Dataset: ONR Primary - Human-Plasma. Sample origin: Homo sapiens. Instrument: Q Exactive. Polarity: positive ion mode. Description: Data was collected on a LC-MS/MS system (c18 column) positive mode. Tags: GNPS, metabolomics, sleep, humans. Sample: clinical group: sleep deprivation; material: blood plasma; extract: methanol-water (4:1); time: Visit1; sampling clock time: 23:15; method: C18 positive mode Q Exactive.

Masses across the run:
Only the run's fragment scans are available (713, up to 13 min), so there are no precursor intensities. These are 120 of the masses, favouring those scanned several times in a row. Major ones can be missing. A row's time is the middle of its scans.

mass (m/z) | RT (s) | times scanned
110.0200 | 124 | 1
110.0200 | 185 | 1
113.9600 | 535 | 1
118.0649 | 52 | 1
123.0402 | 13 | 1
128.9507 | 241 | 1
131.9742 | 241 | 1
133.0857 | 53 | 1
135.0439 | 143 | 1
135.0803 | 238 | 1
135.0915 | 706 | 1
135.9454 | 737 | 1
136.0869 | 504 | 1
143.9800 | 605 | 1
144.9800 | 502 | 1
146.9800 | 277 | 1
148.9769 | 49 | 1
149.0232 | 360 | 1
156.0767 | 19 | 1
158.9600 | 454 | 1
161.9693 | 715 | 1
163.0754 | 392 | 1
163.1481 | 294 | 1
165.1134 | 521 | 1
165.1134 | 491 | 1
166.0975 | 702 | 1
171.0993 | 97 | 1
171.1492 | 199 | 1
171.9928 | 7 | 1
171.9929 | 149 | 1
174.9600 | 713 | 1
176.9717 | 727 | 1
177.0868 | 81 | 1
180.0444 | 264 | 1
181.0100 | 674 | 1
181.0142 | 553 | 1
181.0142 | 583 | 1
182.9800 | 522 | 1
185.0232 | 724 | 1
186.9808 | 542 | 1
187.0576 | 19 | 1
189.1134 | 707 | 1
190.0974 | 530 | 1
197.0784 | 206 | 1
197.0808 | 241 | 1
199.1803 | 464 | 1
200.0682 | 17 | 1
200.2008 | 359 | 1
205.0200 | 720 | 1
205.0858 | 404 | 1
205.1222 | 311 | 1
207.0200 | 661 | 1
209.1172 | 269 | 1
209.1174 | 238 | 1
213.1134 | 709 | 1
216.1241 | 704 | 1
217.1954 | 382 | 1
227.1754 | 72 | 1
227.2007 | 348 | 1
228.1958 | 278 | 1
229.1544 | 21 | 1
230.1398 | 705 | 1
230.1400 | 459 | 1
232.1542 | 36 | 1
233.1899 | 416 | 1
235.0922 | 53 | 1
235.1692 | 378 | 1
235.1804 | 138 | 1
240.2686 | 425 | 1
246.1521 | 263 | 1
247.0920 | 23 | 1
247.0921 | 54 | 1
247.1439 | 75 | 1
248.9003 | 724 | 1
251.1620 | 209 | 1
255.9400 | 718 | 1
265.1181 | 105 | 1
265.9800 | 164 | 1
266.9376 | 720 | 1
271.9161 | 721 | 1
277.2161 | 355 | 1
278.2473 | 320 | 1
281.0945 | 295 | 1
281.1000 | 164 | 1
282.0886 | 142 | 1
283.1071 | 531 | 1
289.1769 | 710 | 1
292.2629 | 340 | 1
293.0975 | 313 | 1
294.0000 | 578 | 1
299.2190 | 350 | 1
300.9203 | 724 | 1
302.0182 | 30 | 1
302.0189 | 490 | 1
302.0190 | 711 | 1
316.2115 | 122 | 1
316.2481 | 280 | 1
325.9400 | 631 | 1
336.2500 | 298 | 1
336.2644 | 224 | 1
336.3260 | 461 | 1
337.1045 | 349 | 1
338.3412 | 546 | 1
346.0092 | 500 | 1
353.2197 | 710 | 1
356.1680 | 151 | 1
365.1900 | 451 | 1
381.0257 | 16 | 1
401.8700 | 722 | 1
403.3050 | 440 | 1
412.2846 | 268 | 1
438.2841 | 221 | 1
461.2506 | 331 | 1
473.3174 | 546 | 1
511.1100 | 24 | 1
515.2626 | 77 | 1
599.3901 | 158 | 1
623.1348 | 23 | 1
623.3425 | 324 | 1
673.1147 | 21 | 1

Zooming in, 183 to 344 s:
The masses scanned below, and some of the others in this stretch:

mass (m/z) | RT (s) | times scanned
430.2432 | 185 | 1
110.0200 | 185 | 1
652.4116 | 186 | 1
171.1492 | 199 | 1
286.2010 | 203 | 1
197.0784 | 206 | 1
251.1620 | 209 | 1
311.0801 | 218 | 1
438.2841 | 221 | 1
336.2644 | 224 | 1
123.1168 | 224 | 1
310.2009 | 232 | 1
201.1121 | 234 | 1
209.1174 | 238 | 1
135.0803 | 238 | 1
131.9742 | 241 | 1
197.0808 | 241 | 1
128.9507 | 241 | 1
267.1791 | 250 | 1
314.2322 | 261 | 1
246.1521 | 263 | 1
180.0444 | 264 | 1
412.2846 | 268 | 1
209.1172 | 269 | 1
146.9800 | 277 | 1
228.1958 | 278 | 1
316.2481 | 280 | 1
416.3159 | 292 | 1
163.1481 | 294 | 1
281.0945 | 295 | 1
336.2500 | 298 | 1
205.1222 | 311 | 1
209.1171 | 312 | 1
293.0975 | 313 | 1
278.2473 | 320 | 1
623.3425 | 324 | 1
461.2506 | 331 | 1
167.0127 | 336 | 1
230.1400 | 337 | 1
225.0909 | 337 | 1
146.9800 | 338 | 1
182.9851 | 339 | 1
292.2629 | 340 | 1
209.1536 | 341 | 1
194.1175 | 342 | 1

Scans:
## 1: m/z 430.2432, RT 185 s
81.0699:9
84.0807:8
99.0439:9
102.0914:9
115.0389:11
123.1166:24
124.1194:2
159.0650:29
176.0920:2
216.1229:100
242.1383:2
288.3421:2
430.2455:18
Ion formula C21H36NO8+; adduct and structure open. (p = 0.99). Likely class: Carboxylic acids and derivatives.
Peak assignments:
  430.2455 = C21H36NO8+ (precursor)
  216.1229 = C10H18NO4+
  159.0650 = C7H11O4+
  123.1166 = C9H15+
  115.0389 = C5H7O3+
  102.0914 = C5H12NO+
  99.0439 = C5H7O2+
  84.0807 = C5H10N+
  81.0699 = C6H9+

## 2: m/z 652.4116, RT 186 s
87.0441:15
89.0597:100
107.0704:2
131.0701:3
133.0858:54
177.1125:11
C28H58O15, [M+NH4]+: HO-PEG14-OH or an isomer (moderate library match). OCCOCCOCCOCCOCCOCCOCCOCCOCCOCCOCCOCCOCCOCCO.
Peak assignments:
  177.1125 = C8H17O4+
  133.0858 = C6H13O3+
  131.0701 = C6H11O3+
  89.0597 = C4H9O2+
  87.0441 = C4H7O2+

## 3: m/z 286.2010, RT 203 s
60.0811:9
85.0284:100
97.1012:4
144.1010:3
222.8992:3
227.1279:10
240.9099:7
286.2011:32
Ion formula C15H28NO4+; adduct and structure open. (p = 1.00). Likely class: Fatty Acyls.
Peak assignments:
  286.2011 = C15H28NO4+ (precursor)
  227.1279 = C12H19O4+ (C3H9N lost)
  85.0284 = C4H5O2+
  60.0811 = C3H10N+

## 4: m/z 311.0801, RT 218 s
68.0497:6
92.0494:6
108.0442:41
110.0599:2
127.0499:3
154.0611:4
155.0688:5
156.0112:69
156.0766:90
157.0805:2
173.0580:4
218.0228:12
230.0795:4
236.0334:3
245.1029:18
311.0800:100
Putatively Sulfadimethoxine (C12H14N4O4S, [M+H]+): O=S(=O)(Nc1cc(OC)nc(OC)n1)c1ccc(N)cc1 Ambiguous: Sulfadoxine (COc1ncnc(NS(=O)(=O)c2ccc(N)cc2)c1OC) fits too. (Benzenoids > Benzene and substituted derivatives).
Peak assignments:
  311.0800 = C12H15N4O4S+ (precursor)
  245.1029 = C12H13N4O2+ (H2O2S lost)
  218.0228 = C6H8N3O4S+ (C6H7N lost)
  156.0766 = C6H10N3O2+
  156.0112 = C6H6NO2S+
  154.0611 = C6H8N3O2+
  127.0499 = C5H7N2O2+
  110.0599 = C6H8NO+
  108.0442 = C6H6NO+
  92.0494 = C6H6N+

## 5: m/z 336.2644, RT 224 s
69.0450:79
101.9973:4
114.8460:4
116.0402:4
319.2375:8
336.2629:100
Likely formula C19H33N3O2 ([M+H]+, ion C19H34N3O2+). (p = 0.84).
Peak assignments:
  336.2629 = C19H34N3O2+ (precursor)
  319.2375 = C19H31N2O2+ (NH3 lost)
  69.0450 = C3H5N2+
Structure candidates for C19H33N3O2 [M+H]+, most likely first:
  C=C(C)C(=O)OCCN=C(NC1CCCCC1)NC1CCCCC1 0.11
  not listed 0.89

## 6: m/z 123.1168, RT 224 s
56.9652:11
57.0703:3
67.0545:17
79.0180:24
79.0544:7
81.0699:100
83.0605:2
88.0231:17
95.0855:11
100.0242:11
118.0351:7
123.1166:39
Ion formula C9H15+; adduct and structure open. (p = 1.00).
Peak assignments:
  123.1166 = C9H15+ (precursor)
  95.0855 = C7H11+ (C2H4 lost)
  81.0699 = C6H9+ (C3H6 lost)
  79.0544 = C6H7+ (C3H8 lost)
  67.0545 = C5H7+ (C4H8 lost)

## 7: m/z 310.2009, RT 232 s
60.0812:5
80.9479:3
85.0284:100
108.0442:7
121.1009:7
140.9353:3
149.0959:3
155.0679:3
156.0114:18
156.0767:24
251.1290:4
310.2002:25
Level 3: CAR 10:3 | C17H27NO4 | [M+H]+. The chain is known only by its carbons and double bonds.
Peak assignments:
  310.2002 = C17H28NO4+ (precursor)
  121.1009 = C9H13+
  108.0442 = C6H6NO+
  85.0284 = C4H5O2+
  60.0812 = C3H10N+

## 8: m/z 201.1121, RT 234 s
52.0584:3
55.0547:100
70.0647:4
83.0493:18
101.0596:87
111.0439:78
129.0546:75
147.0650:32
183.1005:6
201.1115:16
Ion formula C10H17O4+; adduct and structure open. (p = 1.00).
Peak assignments:
  201.1115 = C10H17O4+ (precursor)
  183.1005 = C10H15O3+ (H2O lost)
  147.0650 = C6H11O4+ (C4H6 lost)
  129.0546 = C6H9O3+ (C4H8O lost)
  111.0439 = C6H7O2+ (C4H10O2 lost)
  101.0596 = C5H9O2+
  83.0493 = C5H7O+
  55.0547 = C4H7+

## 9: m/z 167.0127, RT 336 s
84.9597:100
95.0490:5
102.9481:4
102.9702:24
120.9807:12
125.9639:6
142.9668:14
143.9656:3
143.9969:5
Reads as inorganic or metal-containing ion. (p = 0.80)

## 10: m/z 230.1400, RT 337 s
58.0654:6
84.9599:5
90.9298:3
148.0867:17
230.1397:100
Likely formula C12H15N5 ([M+H]+, ion C12H16N5+). (p = 0.87).
Peak assignments:
  230.1397 = C12H16N5+ (precursor)
  148.0867 = C8H10N3+ (C4H6N2 lost)
  58.0654 = C3H8N+

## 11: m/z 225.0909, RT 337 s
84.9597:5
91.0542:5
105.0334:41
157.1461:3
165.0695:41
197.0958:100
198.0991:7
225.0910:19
[M+H-H2O]+ of C15H14O3; best candidate, uncertain: methyl 2-hydroxy-2,2-diphenylacetate, COC(=O)C(O)(c1ccccc1)c1ccccc1. (p = 0.68).
Peak assignments:
  225.0910 = C15H13O2+ (precursor)
  197.0958 = C14H13O+ (CO lost)
  165.0695 = C13H9+ (C2H4O2 lost)
  105.0334 = C7H5O+
  91.0542 = C7H7+
Structure candidates for C15H14O3 [M+H-H2O]+, most likely first:
  methyl 2-hydroxy-2,2-diphenylacetate, COC(=O)C(O)(c1ccccc1)c1ccccc1 0.68
  not listed 0.32

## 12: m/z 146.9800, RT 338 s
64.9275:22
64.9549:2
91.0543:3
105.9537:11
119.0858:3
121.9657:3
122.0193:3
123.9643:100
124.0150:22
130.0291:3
Reads as inorganic or metal-containing ion. This scan alone may not settle the call. (p = 0.78)

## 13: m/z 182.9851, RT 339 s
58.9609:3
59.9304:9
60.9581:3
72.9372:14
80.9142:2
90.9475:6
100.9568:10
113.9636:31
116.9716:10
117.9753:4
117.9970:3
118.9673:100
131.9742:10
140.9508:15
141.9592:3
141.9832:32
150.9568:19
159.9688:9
Reads as inorganic or metal-containing ion. (p = 0.80)

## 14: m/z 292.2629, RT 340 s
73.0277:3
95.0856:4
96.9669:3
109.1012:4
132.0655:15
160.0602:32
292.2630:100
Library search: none. No formula scored well. Fragments with one fitting formula: 109.1012 C8H13+, 95.0856 C7H11+.

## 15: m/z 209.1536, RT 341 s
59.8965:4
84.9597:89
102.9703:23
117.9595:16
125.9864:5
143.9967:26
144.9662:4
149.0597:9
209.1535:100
Best ion formula, uncertain: C13H21O2+. This scan alone may not settle the call. Some main peaks are unassigned, so the spectrum may be mixed.

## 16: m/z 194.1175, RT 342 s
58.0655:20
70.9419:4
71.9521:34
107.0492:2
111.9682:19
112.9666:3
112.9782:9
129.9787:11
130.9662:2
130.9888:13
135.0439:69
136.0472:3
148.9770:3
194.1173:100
Likely formula C11H16NO2 ([M]+, ion C11H16NO2+). (p = 0.81).
Peak assignments:
  194.1173 = C11H16NO2+ (precursor)
  135.0439 = C8H7O2+ (C3H9N lost)
  58.0655 = C3H8N+
Structure candidates for C11H16NO2 [M]+, most likely first:
  (4-carboxyphenyl)methyl-trimethylazanium, C[N+](C)(C)Cc1ccc(C(=O)O)cc1 0.48
  (3-carboxyphenyl)methyl-trimethylazanium, C[N+](C)(C)Cc1cccc(C(=O)O)c1 0.03
  not listed 0.49

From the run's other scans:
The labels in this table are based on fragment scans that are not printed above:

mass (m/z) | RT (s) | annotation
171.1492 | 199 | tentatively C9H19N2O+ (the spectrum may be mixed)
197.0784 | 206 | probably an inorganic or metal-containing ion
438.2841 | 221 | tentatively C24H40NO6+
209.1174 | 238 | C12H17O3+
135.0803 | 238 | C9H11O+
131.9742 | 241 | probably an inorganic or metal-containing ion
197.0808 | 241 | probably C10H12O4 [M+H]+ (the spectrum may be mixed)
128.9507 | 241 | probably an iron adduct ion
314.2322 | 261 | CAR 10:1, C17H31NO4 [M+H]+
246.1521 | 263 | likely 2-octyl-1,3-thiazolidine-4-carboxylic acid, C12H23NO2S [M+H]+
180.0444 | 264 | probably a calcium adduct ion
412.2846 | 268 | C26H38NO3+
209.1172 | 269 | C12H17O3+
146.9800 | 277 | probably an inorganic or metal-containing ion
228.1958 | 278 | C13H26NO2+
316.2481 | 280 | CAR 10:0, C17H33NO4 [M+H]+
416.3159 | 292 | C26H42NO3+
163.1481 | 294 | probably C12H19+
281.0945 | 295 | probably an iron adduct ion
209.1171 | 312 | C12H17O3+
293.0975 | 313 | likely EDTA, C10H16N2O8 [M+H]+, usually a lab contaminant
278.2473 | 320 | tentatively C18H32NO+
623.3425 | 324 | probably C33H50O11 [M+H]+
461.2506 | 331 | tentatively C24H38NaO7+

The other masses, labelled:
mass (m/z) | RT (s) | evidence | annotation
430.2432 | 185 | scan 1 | C21H36NO8+
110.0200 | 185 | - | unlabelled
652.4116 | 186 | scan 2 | tentatively HO-PEG14-OH or an isomer, C28H58O15 [M+NH4]+, usually a lab contaminant
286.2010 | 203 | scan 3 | C15H28NO4+
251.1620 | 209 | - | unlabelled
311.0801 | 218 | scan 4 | putatively Sulfadimethoxine or an isomer, C12H14N4O4S [M+H]+, often an added standard
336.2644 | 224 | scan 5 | probably C19H33N3O2 [M+H]+
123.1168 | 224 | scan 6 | C9H15+
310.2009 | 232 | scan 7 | CAR 10:3, C17H27NO4 [M+H]+
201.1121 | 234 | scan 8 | C10H17O4+
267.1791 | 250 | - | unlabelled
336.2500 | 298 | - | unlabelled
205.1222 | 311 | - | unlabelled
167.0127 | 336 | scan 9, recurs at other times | probably an inorganic or metal-containing ion (perhaps background, or a peak's tail)
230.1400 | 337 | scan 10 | probably C12H15N5 [M+H]+
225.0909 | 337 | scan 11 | tentatively methyl 2-hydroxy-2,2-diphenylacetate, C15H14O3 [M+H-H2O]+
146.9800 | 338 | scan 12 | probably an inorganic or metal-containing ion
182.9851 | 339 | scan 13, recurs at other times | probably an inorganic or metal-containing ion (perhaps background, or a peak's tail)
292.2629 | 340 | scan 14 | unlabelled
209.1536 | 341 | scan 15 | tentatively C13H21O2+ (the spectrum may be mixed)
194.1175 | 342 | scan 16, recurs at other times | probably C11H16NO2 [M]+ (perhaps background, or a peak's tail)